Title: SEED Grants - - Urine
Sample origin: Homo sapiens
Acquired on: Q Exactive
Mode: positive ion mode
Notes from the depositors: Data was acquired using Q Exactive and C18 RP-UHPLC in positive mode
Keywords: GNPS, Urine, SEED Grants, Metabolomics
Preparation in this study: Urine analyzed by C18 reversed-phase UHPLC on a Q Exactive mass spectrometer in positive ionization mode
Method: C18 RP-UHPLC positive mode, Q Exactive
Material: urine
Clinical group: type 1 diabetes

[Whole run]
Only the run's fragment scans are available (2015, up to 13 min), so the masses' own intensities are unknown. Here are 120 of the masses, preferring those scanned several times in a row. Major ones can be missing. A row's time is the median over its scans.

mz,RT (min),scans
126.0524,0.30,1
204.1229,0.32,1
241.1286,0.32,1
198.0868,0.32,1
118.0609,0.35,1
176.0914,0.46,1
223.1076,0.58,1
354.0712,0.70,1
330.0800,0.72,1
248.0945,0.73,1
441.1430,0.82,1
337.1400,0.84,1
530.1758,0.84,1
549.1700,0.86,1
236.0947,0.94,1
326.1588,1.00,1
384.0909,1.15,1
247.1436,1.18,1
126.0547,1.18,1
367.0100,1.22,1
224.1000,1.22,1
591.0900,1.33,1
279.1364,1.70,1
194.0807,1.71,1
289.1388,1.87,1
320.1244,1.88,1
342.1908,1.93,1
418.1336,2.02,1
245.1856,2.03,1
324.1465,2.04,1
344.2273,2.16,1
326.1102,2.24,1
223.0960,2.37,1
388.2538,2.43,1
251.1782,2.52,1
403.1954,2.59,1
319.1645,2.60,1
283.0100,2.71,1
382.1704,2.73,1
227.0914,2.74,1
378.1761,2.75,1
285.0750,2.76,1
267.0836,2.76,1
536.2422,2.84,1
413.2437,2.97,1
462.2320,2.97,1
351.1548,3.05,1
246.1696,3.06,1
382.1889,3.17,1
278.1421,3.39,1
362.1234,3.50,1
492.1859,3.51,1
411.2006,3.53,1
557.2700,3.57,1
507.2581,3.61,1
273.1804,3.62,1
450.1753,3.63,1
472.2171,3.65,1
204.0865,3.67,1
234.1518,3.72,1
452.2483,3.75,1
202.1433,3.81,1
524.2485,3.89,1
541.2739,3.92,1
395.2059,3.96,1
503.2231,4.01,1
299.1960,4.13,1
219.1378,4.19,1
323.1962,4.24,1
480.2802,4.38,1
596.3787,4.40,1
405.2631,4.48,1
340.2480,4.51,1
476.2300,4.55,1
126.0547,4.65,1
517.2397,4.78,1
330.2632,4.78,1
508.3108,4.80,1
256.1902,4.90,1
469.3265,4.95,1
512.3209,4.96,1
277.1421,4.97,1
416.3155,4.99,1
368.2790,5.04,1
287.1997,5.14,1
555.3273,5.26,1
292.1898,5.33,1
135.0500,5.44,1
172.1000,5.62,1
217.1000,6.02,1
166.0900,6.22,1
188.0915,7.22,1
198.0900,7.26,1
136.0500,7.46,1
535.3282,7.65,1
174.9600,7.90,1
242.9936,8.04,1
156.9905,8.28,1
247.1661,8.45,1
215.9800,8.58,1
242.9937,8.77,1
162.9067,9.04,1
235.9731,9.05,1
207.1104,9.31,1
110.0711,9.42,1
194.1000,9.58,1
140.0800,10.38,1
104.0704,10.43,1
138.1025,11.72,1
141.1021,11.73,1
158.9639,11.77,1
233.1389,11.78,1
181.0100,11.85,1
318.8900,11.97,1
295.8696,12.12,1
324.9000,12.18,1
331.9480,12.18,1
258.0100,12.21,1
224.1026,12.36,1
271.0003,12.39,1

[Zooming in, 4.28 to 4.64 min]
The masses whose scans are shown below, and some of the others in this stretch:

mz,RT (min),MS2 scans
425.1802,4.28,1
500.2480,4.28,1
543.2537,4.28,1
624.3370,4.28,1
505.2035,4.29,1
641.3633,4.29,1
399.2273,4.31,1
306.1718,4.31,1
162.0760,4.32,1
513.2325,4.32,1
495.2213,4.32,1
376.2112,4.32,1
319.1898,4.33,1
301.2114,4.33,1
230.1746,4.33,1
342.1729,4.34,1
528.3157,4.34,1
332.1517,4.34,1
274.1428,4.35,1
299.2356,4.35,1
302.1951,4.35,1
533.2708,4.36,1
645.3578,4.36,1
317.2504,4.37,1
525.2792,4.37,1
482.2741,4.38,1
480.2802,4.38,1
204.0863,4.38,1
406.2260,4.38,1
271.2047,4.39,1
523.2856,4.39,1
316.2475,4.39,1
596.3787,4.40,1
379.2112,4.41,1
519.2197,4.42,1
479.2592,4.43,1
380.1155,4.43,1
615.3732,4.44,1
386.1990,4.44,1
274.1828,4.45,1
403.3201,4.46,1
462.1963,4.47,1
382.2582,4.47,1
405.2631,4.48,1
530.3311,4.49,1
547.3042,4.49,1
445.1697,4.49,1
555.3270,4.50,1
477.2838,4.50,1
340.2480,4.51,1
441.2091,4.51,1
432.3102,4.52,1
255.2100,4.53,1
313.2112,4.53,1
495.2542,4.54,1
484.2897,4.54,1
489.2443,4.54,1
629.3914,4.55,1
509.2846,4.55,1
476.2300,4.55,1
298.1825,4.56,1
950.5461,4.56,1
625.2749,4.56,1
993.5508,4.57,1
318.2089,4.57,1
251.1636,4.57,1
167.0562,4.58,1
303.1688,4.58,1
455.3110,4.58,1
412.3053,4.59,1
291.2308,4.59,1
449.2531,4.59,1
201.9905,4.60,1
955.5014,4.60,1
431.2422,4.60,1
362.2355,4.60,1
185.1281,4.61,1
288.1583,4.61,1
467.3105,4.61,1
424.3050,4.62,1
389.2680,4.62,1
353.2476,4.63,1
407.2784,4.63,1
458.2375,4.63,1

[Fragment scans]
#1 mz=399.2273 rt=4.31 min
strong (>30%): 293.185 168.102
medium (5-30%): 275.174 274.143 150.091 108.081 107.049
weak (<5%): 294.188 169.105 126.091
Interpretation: Ion C23H31N2O4+, likely [M+H]+ of C23H30N2O4; structure open.
Peak formulas, by exact mass:
107.049 C7H7O+
108.081 C7H10N+
150.091 C9H12NO+
168.102 C9H14NO2+
274.143 C16H20NO3+
275.174 C16H23N2O2+
293.185 C16H25N2O3+

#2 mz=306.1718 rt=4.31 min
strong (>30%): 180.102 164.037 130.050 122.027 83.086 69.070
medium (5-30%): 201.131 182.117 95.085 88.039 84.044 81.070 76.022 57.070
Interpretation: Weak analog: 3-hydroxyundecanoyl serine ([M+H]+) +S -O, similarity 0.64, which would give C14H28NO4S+. Candidate ion formulas, none certain: C14H28NO4S+, score 0.84. The first would be C14H27NO4S as [M+H]+. Assuming C14H28NO4S+: fragment formulas: 201.131 C11H21OS+, 182.117 C10H16NO2+, 164.037 C5H10NO3S+, 130.050 C5H8NO3+, 122.027 C3H8NO2S+, 95.085 C7H11+, 88.039 C3H6NO2+, 84.044 C4H6NO+, 83.086 C6H11+, 81.070 C6H9+, 76.022 C2H6NS+, 69.070 C5H9+, 57.070 C4H9+.

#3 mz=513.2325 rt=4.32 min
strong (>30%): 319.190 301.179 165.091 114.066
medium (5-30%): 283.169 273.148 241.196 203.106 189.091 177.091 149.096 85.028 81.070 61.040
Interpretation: Ion C25H37O11+, likely [M+H]+ of C25H36O11; structure open.
Peak formulas, by exact mass:
81.070 C6H9+
85.028 C4H5O2+
149.096 C10H13O+
165.091 C10H13O2+
177.091 C11H13O2+
189.091 C12H13O2+
203.106 C13H15O2+
241.196 C18H25+
273.148 C17H21O3+
283.169 C19H23O2+
301.179 C19H25O3+
319.190 C19H27O4+

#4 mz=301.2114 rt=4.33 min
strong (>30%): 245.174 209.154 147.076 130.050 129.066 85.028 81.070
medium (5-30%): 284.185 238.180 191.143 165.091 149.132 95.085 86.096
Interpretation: Likely Gln-C10:0, CCCCCCCCCC(=O)NC(CCC(N)=O)C(=O)O or a close isomer (C15H28N2O4, [M+H]+). Likely class: Carboxylic acids and derivatives.
Peak formulas, by exact mass:
81.070 C6H9+
85.028 C4H5O2+
86.096 C5H12N+
95.085 C7H11+
129.066 C5H9N2O2+
130.050 C5H8NO3+
147.076 C5H11N2O3+
149.132 C11H17+
165.091 C10H13O2+
191.143 C13H19O+
209.154 C13H21O2+ (loss of C2H8N2O2)
238.180 C14H24NO2+ (loss of CH5NO2)
245.174 C13H25O4+ (loss of C2H4N2)
284.185 C15H26NO4+ (loss of NH3)
Chance of each structure for C15H28N2O4 [M+H]+:
Gln-C10:0, CCCCCCCCCC(=O)NC(CCC(N)=O)C(=O)O (9%)
something else (91%)

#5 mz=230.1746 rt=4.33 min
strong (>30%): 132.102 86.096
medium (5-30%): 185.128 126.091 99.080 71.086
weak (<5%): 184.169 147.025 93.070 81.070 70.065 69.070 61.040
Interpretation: Level 3: related to the [M+H]+ ion of Leu-C7:0, CCCCCCC(=O)NC(CC(C)C)C(=O)O, with -CH2 (-14.0157 Da). So [M+H]+ of C12H23NO3. Suggests one CH2 fewer (demethylated form or lower homolog). The formula is firmer than the structure.
Peak formulas, by exact mass:
69.070 C5H9+
71.086 C5H11+
81.070 C6H9+
86.096 C5H12N+
99.080 C6H11O+
132.102 C6H14NO2+ (loss of C6H10O)
184.169 C11H22NO+ (loss of CH2O2)

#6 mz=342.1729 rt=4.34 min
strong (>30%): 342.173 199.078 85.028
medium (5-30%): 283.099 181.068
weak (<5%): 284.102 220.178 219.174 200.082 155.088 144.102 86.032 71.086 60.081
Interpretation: Candidate ion formulas, none certain: C17H28NO4S+, score 0.87. The first would be C17H27NO4S as [M+H]+. Assuming C17H28NO4S+: assigned product ions: 283.099 C14H19O4S+, 199.078 C10H15O2S+, 181.068 C10H13OS+, 85.028 C4H5O2+. Losses from the precursor: C3H9N to 283.099.

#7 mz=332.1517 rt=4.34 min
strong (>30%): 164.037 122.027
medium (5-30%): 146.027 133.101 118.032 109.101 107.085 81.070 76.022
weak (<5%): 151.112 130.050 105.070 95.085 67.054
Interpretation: Ion C15H26NO5S+, likely [M+H]+ of C15H25NO5S; structure open. Likely class: Carboxylic acids and derivatives.
Peak formulas, by exact mass:
67.054 C5H7+
76.022 C2H6NS+
81.070 C6H9+
107.085 C8H11+
109.101 C8H13+
118.032 C4H8NOS+
122.027 C3H8NO2S+
133.101 C10H13+
146.027 C5H8NO2S+
151.112 C10H15O+
164.037 C5H10NO3S+

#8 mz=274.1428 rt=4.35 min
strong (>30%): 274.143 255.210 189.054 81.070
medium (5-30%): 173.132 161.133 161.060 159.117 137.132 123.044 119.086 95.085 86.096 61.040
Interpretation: [M+H]+ of C16H19NO3; a weak lead is O=C(C=CC=Cc1ccc(O)c(O)c1)N1CCCCC1 or something close to it.
Peak formulas, by exact mass:
81.070 C6H9+
86.096 C5H12N+
95.085 C7H11+
119.086 C9H11+
123.044 C7H7O2+
137.132 C10H17+
159.117 C12H15+
161.060 C10H9O2+
161.133 C12H17+
173.132 C13H17+
189.054 C11H9O3+ (loss of C5H11N)
274.143 C16H20NO3+ (precursor)
Chance of each structure for C16H19NO3 [M+H]+:
O=C(C=CC=Cc1ccc(O)c(O)c1)N1CCCCC1 (41%)
something else (59%)

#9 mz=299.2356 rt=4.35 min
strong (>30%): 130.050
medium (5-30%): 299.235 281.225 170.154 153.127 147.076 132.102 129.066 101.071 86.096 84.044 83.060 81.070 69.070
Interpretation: By mass alone: 153.127 C10H17O+, 86.096 C5H12N+, 84.044 C4H6NO+, 83.060 C4H7N2+, 81.070 C6H9+, 69.070 C5H9+.

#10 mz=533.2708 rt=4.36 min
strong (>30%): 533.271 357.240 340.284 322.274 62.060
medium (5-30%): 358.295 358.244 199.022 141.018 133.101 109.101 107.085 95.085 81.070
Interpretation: Ion C27H42NaO9+, likely [M+Na]+ of C27H42O9; structure open.

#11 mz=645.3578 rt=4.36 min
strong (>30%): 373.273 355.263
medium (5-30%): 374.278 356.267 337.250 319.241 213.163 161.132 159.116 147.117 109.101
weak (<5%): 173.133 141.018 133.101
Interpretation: By mass alone: 161.132 C12H17+, 159.116 C12H15+, 147.117 C11H15+, 109.101 C8H13+.

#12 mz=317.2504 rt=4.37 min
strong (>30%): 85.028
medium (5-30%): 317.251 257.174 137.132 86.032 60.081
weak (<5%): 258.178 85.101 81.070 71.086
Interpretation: Best ion formula, uncertain: C17H34NO4+. What was isolated is the M+1 isotope of that ion.

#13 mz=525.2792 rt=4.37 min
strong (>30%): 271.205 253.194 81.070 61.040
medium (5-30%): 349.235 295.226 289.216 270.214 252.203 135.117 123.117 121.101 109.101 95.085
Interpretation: By mass alone: 135.117 C10H15+, 123.117 C9H15+, 121.101 C9H13+, 109.101 C8H13+, 95.085 C7H11+, 81.070 C6H9+.

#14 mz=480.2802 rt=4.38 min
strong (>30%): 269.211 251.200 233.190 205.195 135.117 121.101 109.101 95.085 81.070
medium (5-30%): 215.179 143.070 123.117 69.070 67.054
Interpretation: Ion C22H42NO10+, likely [M+NH4]+ of C22H38O10; structure open.
Peak formulas, by exact mass:
67.054 C5H7+
69.070 C5H9+
81.070 C6H9+
95.085 C7H11+
109.101 C8H13+
121.101 C9H13+
123.117 C9H15+
135.117 C10H15+
143.070 C7H11O3+
205.195 C15H25+
215.179 C16H23+
233.190 C16H25O+
251.200 C16H27O2+
269.211 C16H29O3+

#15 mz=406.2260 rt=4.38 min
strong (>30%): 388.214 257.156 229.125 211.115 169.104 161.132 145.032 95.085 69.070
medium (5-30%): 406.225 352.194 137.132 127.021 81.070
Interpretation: Candidate ion formulas, none certain: C19H36NO6S+, score 0.71. The first would be C19H35NO6S as [M+H]+. Assuming C19H36NO6S+: assigned ions: 388.214 C19H34NO5S+, 352.194 C19H30NO3S+, 257.156 C14H25O2S+, 229.125 C12H21O2S+, 211.115 C12H19OS+, 169.104 C10H17S+, 161.132 C12H17+, 145.032 C6H9O2S+, 137.132 C10H17+, 127.021 C6H7OS+, 95.085 C7H11+, 81.070 C6H9+, 69.070 C5H9+. Losses from the precursor: 3 H2O to 352.194.

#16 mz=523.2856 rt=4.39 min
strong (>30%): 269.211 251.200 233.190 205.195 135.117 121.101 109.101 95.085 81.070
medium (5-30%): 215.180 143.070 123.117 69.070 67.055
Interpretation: Ion C23H43N2O11+, likely [M+NH4]+ of C23H39NO11; structure open.
Peak formulas, by exact mass:
67.055 C5H7+
69.070 C5H9+
81.070 C6H9+
95.085 C7H11+
109.101 C8H13+
121.101 C9H13+
123.117 C9H15+
135.117 C10H15+
143.070 C7H11O3+
205.195 C15H25+
215.180 C16H23+
233.190 C16H25O+
251.200 C16H27O2+
269.211 C16H29O3+

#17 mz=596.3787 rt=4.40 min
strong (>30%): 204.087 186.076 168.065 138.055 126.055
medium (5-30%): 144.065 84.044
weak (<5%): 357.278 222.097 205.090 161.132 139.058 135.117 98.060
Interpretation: [M+H]+ of C32H53NO9; a weak lead is CC(=O)NC1C(OC2CC3C4CCC(C(C)CCC(=O)O)C4(C)CCC3C3(C)CCC(O)CC23)OC(CO)C(O)C1O or something close to it.
Peak formulas, by exact mass:
84.044 C4H6NO+
126.055 C6H8NO2+
138.055 C7H8NO2+
144.065 C6H10NO3+
168.065 C8H10NO3+
186.076 C8H12NO4+
204.087 C8H14NO5+
357.278 C24H37O2+
Chance of each structure for C32H53NO9 [M+H]+:
CC(=O)NC1C(OC2CC3C4CCC(C(C)CCC(=O)O)C4(C)CCC3C3(C)CCC(O)CC23)OC(CO)C(O)C1O (11%)
CC(=O)NC1C(OC2CCC3(C)C(C2)CC(O)C2C3CCC3(C)C(C(C)CCC(=O)O)CCC23)OC(CO)C(O)C1O (8%)
CC(=O)NC1C(OC2CC3CC(O)CCC3(C)C3CCC4(C)C(C(C)CCC(=O)O)CCC4C23)OC(CO)C(O)C1O (5%)
CC(=O)NC1C(OC2CCC3(C)C(CCC4C3CC(O)C3(C)C(C(C)CCC(=O)O)CCC43)C2)OC(CO)C(O)C1O (5%)
CC(=O)NC1C(OC2CCC3(C)C(C2)C(O)CC2C4CCC(C(C)CCC(=O)O)C4(C)CCC23)OC(CO)C(O)C1O (4%)
something else (67%)

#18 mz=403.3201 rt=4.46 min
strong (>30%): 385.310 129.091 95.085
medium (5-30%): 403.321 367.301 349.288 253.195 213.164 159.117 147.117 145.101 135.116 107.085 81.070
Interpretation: Ion formula C26H43O3+; adduct and structure open.
Peak formulas, by exact mass:
81.070 C6H9+
95.085 C7H11+
107.085 C8H11+
129.091 C7H13O2+
135.116 C10H15+
145.101 C11H13+
147.117 C11H15+
159.117 C12H15+
213.164 C16H21+
349.288 C26H37+ (loss of 3 H2O)
367.301 C26H39O+ (loss of 2 H2O)
385.310 C26H41O2+ (loss of H2O)
403.321 C26H43O3+ (precursor)

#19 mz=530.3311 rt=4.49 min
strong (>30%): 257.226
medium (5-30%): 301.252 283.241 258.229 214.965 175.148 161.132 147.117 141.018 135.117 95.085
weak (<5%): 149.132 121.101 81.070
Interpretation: Ion C27H48NO9+, likely [M+NH4]+ of C27H44O9; structure open. Likely class: Steroids and steroid derivatives.
Peak formulas, by exact mass:
81.070 C6H9+
95.085 C7H11+
121.101 C9H13+
135.117 C10H15+
141.018 C6H5O4+
147.117 C11H15+
149.132 C11H17+
161.132 C12H17+
175.148 C13H19+
257.226 C19H29+
283.241 C21H31+
301.252 C21H33O+
Chance of each structure for C27H44O9 [M+NH4]+:
Pregnanetriol 3a-O-b-glucuronide, CC(O)C1(O)CCC2C3CCC4CC(OC5OC(C(=O)O)C(O)C(O)C5O)CCC4(C)C3CCC21C (36%)
CC(O)C1CCC2C3CC(OC4OC(C(=O)O)C(O)C(O)C4O)C4CC(O)CCC4(C)C3CCC12C (7%)
CC(O)C1CCC2C3CC(O)C4CC(OC5OC(C(=O)O)C(O)C(O)C5O)CCC4(C)C3CCC12C (6%)
CC12CCC(O)CC1CCC1C2CCC2(C)C(C(CO)OC3OC(C(=O)O)C(O)C(O)C3O)CCC12 (4%)
something else (47%)

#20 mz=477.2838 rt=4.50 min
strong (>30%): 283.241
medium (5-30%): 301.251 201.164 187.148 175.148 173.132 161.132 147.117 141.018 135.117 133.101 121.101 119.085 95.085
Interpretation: Appears at about the same time as scan 19, and the two masses fit one molecule, C27H44O9, as [M+NH4]+ there and [M+H-2H2O]+ here. That would make the ion C27H41O7+.
Peak formulas, by exact mass:
95.085 C7H11+
119.085 C9H11+
121.101 C9H13+
133.101 C10H13+
135.117 C10H15+
141.018 C6H5O4+
147.117 C11H15+
161.132 C12H17+
173.132 C13H17+
175.148 C13H19+
187.148 C14H19+
201.164 C15H21+
283.241 C21H31+
301.251 C21H33O+

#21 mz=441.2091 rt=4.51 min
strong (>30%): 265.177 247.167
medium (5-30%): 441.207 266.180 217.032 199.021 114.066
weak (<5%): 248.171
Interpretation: Ion C20H34NaO9+, likely [M+Na]+ of C20H34O9; structure open.
Peak formulas, by exact mass:
199.021 C6H8NaO6+
217.032 C6H10NaO7+
247.167 C14H24NaO2+
265.177 C14H26NaO3+
441.207 C20H34NaO9+ (precursor)

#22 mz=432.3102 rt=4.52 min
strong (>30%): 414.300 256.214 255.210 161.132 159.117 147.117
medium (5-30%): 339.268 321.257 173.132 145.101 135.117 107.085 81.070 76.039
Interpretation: Ion formula C26H42NO4+; adduct and structure open. Likely class: Steroids and steroid derivatives.
Peak formulas, by exact mass:
76.039 C2H6NO2+
81.070 C6H9+
107.085 C8H11+
135.117 C10H15+
145.101 C11H13+
147.117 C11H15+
159.117 C12H15+
161.132 C12H17+
173.132 C13H17+
255.210 C19H27+
321.257 C24H33+
339.268 C24H35O+ (loss of C2H7NO3)
414.300 C26H40NO3+ (loss of H2O)

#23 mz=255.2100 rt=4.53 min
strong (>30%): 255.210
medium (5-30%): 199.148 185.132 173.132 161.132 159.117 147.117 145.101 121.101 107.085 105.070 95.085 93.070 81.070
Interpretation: Ion formula C19H27+; adduct and structure open. Likely class: Steroids and steroid derivatives.
Peak formulas, by exact mass:
81.070 C6H9+
93.070 C7H9+
95.085 C7H11+
105.070 C8H9+
107.085 C8H11+
121.101 C9H13+
145.101 C11H13+
147.117 C11H15+
159.117 C12H15+ (loss of C7H12)
161.132 C12H17+ (loss of C7H10)
173.132 C13H17+ (loss of C6H10)
185.132 C14H17+ (loss of C5H10)
199.148 C15H19+ (loss of C4H8)
255.210 C19H27+ (precursor)

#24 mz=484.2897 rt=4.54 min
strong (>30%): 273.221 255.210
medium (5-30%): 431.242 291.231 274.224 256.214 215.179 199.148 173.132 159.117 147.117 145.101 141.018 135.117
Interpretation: Likely Androsterone glucuronide, CC12CCC3C(CCC4CC(OC5OC(C(=O)O)C(O)C(O)C5O)CCC43C)C1CCC2=O or a close isomer (C25H38O8, [M+NH4]+). Likely class: Steroids and steroid derivatives.
Peak formulas, by exact mass:
135.117 C10H15+
141.018 C6H5O4+
145.101 C11H13+
147.117 C11H15+
159.117 C12H15+
173.132 C13H17+
199.148 C15H19+
215.179 C16H23+
255.210 C19H27+
273.221 C19H29O+
291.231 C19H31O2+
431.242 C25H35O6+ (loss of 2 H2O + NH3)

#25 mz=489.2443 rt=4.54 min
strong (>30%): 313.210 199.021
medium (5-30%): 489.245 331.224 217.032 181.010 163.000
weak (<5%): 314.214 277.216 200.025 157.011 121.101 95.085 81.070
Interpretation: Appears at about the same time as scan 24, and together they fit one molecule, C25H38O8, as [M+NH4]+ there and [M+Na]+ here. [M+Na]+ of C25H38O8: Androsterone glucuronide, CC12CCC3C(CCC4CC(OC5OC(C(=O)O)C(O)C(O)C5O)CCC43C)C1CCC2=O, or an isomer much like it.
Peak formulas, by exact mass:
95.085 C7H11+
157.011 C4H6NaO5+
163.000 C6H4NaO4+
181.010 C6H6NaO5+
199.021 C6H8NaO6+
217.032 C6H10NaO7+
277.216 C18H29O2+
331.224 C19H32NaO3+
489.245 C25H38NaO8+ (precursor)
Chance of each structure for C25H38O8 [M+Na]+:
Androsterone glucuronide, CC12CCC3C(CCC4CC(OC5OC(C(=O)O)C(O)C(O)C5O)CCC43C)C1CCC2=O (49%)
5alpha-dihydrotestosterone 17-O-(beta-glucuronate), CC12CCC(=O)CC1CCC1C2CCC2(C)C(OC3OC(C(=O)O)C(O)C(O)C3O)CCC12 (5%)
something else (46%)

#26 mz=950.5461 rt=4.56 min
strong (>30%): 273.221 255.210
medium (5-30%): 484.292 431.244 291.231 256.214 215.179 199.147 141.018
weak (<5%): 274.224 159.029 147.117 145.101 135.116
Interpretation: Elutes with scan 24, and together they fit one molecule, C25H38O8, as [M+NH4]+ there and [2M+NH4]+ here. [2M+NH4]+ of C25H38O8; a weak lead is Androsterone glucuronide, CC12CCC3C(CCC4CC(OC5OC(C(=O)O)C(O)C(O)C5O)CCC43C)C1CCC2=O or something close to it. This ion alone may not settle the call.
Peak formulas, by exact mass:
135.116 C10H15+
141.018 C6H5O4+
147.117 C11H15+
199.147 C15H19+
215.179 C16H23+
255.210 C19H27+
273.221 C19H29O+
291.231 C19H31O2+
431.244 C25H35O6+
484.292 C25H42NO8+

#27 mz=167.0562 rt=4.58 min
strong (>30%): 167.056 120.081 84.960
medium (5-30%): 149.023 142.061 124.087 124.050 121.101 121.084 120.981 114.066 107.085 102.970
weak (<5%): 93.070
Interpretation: Ion C6H7N4O2+, likely [M+H]+ of C6H6N4O2; structure open.

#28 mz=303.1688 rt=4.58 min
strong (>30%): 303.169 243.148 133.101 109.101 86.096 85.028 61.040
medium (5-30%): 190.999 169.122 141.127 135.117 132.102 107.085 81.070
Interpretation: Ion C17H23N2O3+, likely [M+H]+ of C17H22N2O3; structure open. A better scan would help confirm this.
Peak formulas, by exact mass:
81.070 C6H9+
85.028 C4H5O2+
86.096 C5H12N+
107.085 C8H11+
109.101 C8H13+
132.102 C6H14NO2+
133.101 C10H13+
135.117 C10H15+
141.127 C9H17O+
169.122 C10H17O2+
303.169 C17H23N2O3+ (precursor)
Chance of each structure for C17H22N2O3 [M+H]+:
CCC1=C(C)C(=O)NC1=Cc1[nH]c(C)c(CCC(=O)O)c1C (24%)
CCC1=C(CC)C(=Cc2[nH]cc(CCC(=O)O)c2C)NC1=O (4%)
CCC1=C(C)C(=O)NC1=Cc1cc(C)c(CCCC(=O)O)[nH]1 (4%)
something else (68%)

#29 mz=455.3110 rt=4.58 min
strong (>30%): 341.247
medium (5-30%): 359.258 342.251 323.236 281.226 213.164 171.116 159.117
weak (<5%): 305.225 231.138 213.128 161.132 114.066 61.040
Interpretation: Candidate ion formulas, none certain: C24H43N2O6+, score 0.74. Assuming C24H43N2O6+: fragments: 359.258 C23H35O3+, 341.247 C23H33O2+, 323.236 C23H31O+, 281.226 C21H29+, 213.164 C16H21+, 213.128 C15H17O+, 171.116 C13H15+, 159.117 C12H15+.

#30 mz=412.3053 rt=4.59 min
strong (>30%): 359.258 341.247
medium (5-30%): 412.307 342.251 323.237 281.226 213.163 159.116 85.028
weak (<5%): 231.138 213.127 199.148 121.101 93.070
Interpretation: [M+NH4]+ of C23H38O5; best candidate, uncertain: Norcholic acid, CC(CC(=O)O)C1CCC2C3C(O)CC4CC(O)CCC4(C)C3CC(O)C12C. Likely class: Steroids and steroid derivatives.
Peak formulas, by exact mass:
85.028 C4H5O2+
93.070 C7H9+
121.101 C9H13+
159.116 C12H15+
199.148 C15H19+
213.127 C15H17O+
213.163 C16H21+
281.226 C21H29+
323.237 C23H31O+
341.247 C23H33O2+
359.258 C23H35O3+ (loss of 2 H2O + NH3)
412.307 C23H42NO5+ (precursor)
Chance of each structure for C23H38O5 [M+NH4]+:
Norcholic acid, CC(CC(=O)O)C1CCC2C3C(O)CC4CC(O)CCC4(C)C3CC(O)C12C (53%)
CC(CCC(=O)O)C1CCC2C1C(O)CC1C2C(O)CC2CC(O)CCC21C (8%)
CC(CCC(=O)O)C1CCC2C3C(O)CC4CC(O)CCC4C3CC(O)C12C (5%)
Noravicholic acid, CC(CC(=O)O)C1C(O)CC2C3C(O)CC4CC(O)CCC4(C)C3CCC21C (4%)
CC(CCC(=O)O)C1C(O)CC2C1CCC1C2C(O)CC2CC(O)CCC21C (4%)
something else (26%)

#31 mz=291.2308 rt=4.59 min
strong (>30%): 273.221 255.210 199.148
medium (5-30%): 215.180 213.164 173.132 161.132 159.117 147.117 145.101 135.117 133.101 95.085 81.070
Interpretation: Ion formula C19H31O2+; adduct and structure open. Likely class: Steroids and steroid derivatives.
Peak formulas, by exact mass:
81.070 C6H9+
95.085 C7H11+
133.101 C10H13+
135.117 C10H15+
145.101 C11H13+
147.117 C11H15+
159.117 C12H15+
161.132 C12H17+
173.132 C13H17+
213.164 C16H21+
215.180 C16H23+ (loss of C3H8O2)
255.210 C19H27+ (loss of 2 H2O)
273.221 C19H29O+ (loss of H2O)

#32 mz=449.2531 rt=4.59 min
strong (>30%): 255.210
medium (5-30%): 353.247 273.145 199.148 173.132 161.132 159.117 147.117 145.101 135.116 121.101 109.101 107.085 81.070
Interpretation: [M+H-H2O]+ of C25H38O8; a weak lead is Androsterone glucuronide, CC12CCC3C(CCC4CC(OC5OC(C(=O)O)C(O)C(O)C5O)CCC43C)C1CCC2=O or something close to it. Likely class: Steroids and steroid derivatives.
Peak formulas, by exact mass:
81.070 C6H9+
107.085 C8H11+
109.101 C8H13+
121.101 C9H13+
135.116 C10H15+
145.101 C11H13+
147.117 C11H15+
159.117 C12H15+
161.132 C12H17+
173.132 C13H17+
199.148 C15H19+
255.210 C19H27+
353.247 C24H33O2+ (loss of CH4O5)

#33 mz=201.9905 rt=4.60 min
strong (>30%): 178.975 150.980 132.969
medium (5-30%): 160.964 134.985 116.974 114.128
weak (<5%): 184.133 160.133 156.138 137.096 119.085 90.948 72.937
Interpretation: Reads as inorganic or metal-containing ion.

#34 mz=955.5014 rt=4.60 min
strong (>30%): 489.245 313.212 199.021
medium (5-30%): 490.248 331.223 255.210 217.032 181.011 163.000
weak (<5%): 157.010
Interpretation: Comes out with scan 24, and the two masses fit one molecule, C25H38O8, as [M+NH4]+ there and [2M+Na]+ here. That would make the ion C50H76NaO16+.
Peak formulas, by exact mass:
157.010 C4H6NaO5+
163.000 C6H4NaO4+
181.011 C6H6NaO5+
199.021 C6H8NaO6+
217.032 C6H10NaO7+
255.210 C19H27+
313.212 C19H30NaO2+
331.223 C19H32NaO3+
489.245 C25H38NaO8+

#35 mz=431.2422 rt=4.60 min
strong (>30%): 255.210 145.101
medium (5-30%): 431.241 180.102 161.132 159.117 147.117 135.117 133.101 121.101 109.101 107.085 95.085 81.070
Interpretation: Comes out with scan 24, and together they fit one molecule, C25H38O8, as [M+NH4]+ there and [M+H-2H2O]+ here. Likely Androsterone glucuronide, CC12CCC3C(CCC4CC(OC5OC(C(=O)O)C(O)C(O)C5O)CCC43C)C1CCC2=O or a close isomer (C25H38O8, [M+H-2H2O]+). Likely class: Steroids and steroid derivatives.
Peak formulas, by exact mass:
81.070 C6H9+
95.085 C7H11+
107.085 C8H11+
109.101 C8H13+
121.101 C9H13+
133.101 C10H13+
135.117 C10H15+
145.101 C11H13+
147.117 C11H15+
159.117 C12H15+
161.132 C12H17+
255.210 C19H27+
431.241 C25H35O6+ (precursor)

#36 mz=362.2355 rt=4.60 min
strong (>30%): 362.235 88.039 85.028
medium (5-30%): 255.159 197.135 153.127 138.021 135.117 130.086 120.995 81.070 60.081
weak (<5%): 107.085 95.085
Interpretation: Best ion formula, uncertain: C18H36NO4S+. A better scan would help confirm this.
Peak formulas, by exact mass:
60.081 C3H10N+
81.070 C6H9+
85.028 C4H5O2+
88.039 C3H6NO2+
95.085 C7H11+
107.085 C8H11+
120.995 C3H5O3S+
130.086 C6H12NO2+
135.117 C10H15+
138.021 C3H8NO3S+
153.127 C10H17O+
197.135 C12H21S+
255.159 C14H23O4+
362.235 C18H36NO4S+ (precursor)
Chance of each structure for C18H36NO4S [M]+:
C[N+](C)(C)CC(CC(=O)O)OC(=O)CCCCCCCCCCS (in silico) (6%)
CSCCCCCCCCCC(=O)OC(CC(=O)O)C[N+](C)(C)C (in silico) (6%)
something else (88%)

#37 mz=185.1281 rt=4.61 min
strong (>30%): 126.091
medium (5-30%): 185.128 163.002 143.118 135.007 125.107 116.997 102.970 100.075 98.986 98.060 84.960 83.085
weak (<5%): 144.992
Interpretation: Ion C9H17N2O2+, likely [M+H]+ of C9H16N2O2; structure open.
Peak formulas, by exact mass:
83.085 C6H11+
98.060 C5H8NO+ (loss of C4H9NO)
100.075 C5H10NO+ (loss of C4H7NO)
125.107 C7H13N2+ (loss of C2H4O2)
126.091 C7H12NO+ (loss of C2H5NO)
143.118 C7H15N2O+ (loss of C2H2O)
185.128 C9H17N2O2+ (precursor)
Chance of each structure for C9H16N2O2 [M+H]+:
N-[3-(2-oxopyrrolidin-1-yl)propyl]acetamide, CC(=O)NCCCN1CCCC1=O (46%)
something else (54%)

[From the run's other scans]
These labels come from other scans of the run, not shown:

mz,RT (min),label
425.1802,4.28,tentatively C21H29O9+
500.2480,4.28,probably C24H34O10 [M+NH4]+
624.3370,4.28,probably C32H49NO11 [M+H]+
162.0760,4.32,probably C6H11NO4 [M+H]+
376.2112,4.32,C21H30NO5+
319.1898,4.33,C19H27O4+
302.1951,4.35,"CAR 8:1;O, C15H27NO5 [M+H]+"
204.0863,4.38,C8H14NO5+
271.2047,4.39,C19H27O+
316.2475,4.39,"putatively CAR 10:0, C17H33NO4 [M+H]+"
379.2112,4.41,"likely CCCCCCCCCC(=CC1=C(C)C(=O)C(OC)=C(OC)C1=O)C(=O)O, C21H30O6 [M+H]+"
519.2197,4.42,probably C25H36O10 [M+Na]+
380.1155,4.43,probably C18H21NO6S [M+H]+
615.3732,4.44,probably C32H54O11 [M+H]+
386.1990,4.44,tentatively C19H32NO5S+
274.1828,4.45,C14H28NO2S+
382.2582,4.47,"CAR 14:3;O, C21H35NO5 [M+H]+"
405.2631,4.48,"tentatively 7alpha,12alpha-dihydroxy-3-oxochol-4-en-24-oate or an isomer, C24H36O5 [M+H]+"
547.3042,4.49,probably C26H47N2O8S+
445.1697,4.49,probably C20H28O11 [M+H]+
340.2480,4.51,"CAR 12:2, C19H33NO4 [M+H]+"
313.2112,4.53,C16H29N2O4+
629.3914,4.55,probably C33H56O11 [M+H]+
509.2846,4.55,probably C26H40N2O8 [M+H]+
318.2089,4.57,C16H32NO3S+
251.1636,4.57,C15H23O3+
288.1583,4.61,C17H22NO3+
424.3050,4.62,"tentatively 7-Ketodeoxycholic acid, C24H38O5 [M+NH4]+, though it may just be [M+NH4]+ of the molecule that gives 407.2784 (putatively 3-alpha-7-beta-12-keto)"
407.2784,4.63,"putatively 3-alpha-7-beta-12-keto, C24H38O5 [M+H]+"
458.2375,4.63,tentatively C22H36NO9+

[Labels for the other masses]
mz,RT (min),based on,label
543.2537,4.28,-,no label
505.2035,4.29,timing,probably [M+Na]+ of the molecule that gives 500.2480 (C24H34O10)
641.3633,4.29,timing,probably [M+NH4]+ of the molecule that gives 624.3370 (C32H49NO11)
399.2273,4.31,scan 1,probably C23H30N2O4 [M+H]+
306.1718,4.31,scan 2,no label
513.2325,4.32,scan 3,probably C25H36O11 [M+H]+
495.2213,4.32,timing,probably [M+H-H2O]+ of the molecule that gives 513.2325 (C25H36O11)
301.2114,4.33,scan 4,"likely Gln-C10:0 or an isomer, C15H28N2O4 [M+H]+"
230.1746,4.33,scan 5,probably C12H23NO3 [M+H]+
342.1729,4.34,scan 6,no label
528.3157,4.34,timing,probably [M+NH4]+ of the molecule that gives 533.2708 (C27H42O9)
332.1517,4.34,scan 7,probably C15H25NO5S [M+H]+
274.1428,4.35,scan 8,"tentatively O=C(C=CC=Cc1ccc(O)c(O)c1)N1CCCCC1 or an isomer, C16H19NO3 [M+H]+"
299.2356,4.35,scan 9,no label
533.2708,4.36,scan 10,probably C27H42O9 [M+Na]+
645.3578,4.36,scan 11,no label
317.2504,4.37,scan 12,perhaps an isotope peak of C17H34NO4+
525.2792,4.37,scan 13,no label
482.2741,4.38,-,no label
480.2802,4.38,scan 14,probably C22H38O10 [M+NH4]+
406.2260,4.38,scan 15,no label
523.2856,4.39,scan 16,probably C23H39NO11 [M+NH4]+
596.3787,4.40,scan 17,"tentatively CC(=O)NC1C(OC2CC3C4CCC(C(C)CCC(=O)O)C4(C)CCC3C3(C)CCC(O)CC23)OC(CO)C(O)C1O or an isomer, C32H53NO9 [M+H]+"
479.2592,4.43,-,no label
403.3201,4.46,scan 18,C26H43O3+
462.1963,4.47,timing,probably [M+NH4]+ of the molecule that gives 445.1697 (C20H28O11)
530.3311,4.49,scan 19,probably C27H44O9 [M+NH4]+
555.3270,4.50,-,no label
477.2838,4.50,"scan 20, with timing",probably [M+H-2H2O]+ of the molecule that gives 530.3311 (C27H44O9)
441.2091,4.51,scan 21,probably C20H34O9 [M+Na]+
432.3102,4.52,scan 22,C26H42NO4+
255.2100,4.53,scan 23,C19H27+
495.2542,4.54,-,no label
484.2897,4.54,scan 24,"likely Androsterone glucuronide or an isomer, C25H38O8 [M+NH4]+"
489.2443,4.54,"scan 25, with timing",probably [M+Na]+ of the molecule that gives 484.2897 (likely Androsterone glucuronide or an isomer)
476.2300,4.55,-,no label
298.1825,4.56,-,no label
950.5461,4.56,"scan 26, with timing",probably [2M+NH4]+ of the molecule that gives 484.2897 (likely Androsterone glucuronide or an isomer)
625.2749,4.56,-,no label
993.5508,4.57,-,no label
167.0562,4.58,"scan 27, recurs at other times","probably C6H6N4O2 [M+H]+ (perhaps background, or a peak's tail)"
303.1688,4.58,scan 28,probably C17H22N2O3 [M+H]+
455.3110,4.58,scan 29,no label
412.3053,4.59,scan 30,"tentatively Norcholic acid, C23H38O5 [M+NH4]+"
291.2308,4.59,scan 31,C19H31O2+
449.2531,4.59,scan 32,"tentatively Androsterone glucuronide or an isomer, C25H38O8 [M+H-H2O]+"
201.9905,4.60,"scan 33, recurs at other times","probably an inorganic or metal-containing ion (perhaps background, or a peak's tail)"
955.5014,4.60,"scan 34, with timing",probably [2M+Na]+ of the molecule that gives 484.2897 (likely Androsterone glucuronide or an isomer)
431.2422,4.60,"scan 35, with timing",probably [M+H-2H2O]+ of the molecule that gives 484.2897 (likely Androsterone glucuronide or an isomer)
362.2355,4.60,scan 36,tentatively C18H36NO4S+
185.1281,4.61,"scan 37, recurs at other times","probably C9H16N2O2 [M+H]+ (perhaps background, or a peak's tail)"
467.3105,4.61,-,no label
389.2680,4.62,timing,probably [M+H-H2O]+ of the molecule that gives 407.2784 (putatively 3-alpha-7-beta-12-keto)
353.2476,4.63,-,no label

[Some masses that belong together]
- At 4.28 min, 2 masses probably come from one molecule, C24H34O10: 500.2480 [M+NH4]+ and 505.2035 [M+Na]+.
- At 4.28 min, 2 masses probably come from one molecule, C32H49NO11: 624.3370 [M+H]+ and 641.3633 [M+NH4]+.
- At 4.32 min, 2 masses probably come from one molecule, C25H36O11: 513.2325 [M+H]+ and 495.2213 [M+H-H2O]+.
- At 4.36 min, 2 masses probably come from one molecule, C27H42O9: 533.2708 [M+Na]+ and 528.3157 [M+NH4]+.
- At 4.49 min, 2 masses probably come from one molecule, C27H44O9: 530.3311 [M+NH4]+ and 477.2838 [M+H-2H2O]+.
- At 4.49 min, 2 masses probably come from one molecule, C20H28O11: 445.1697 [M+H]+ and 462.1963 [M+NH4]+.
- At 4.54 min, 5 masses probably come from one molecule, likely Androsterone glucuronide or an isomer (C25H38O8): 484.2897 [M+NH4]+, 489.2443 [M+Na]+, 431.2422 [M+H-2H2O]+, 955.5014 [2M+Na]+ and 950.5461 [2M+NH4]+.
- At 4.63 min, 2 masses probably come from one molecule, putatively 3-alpha-7-beta-12-keto (C24H38O5): 407.2784 [M+H]+ and 389.2680 [M+H-H2O]+.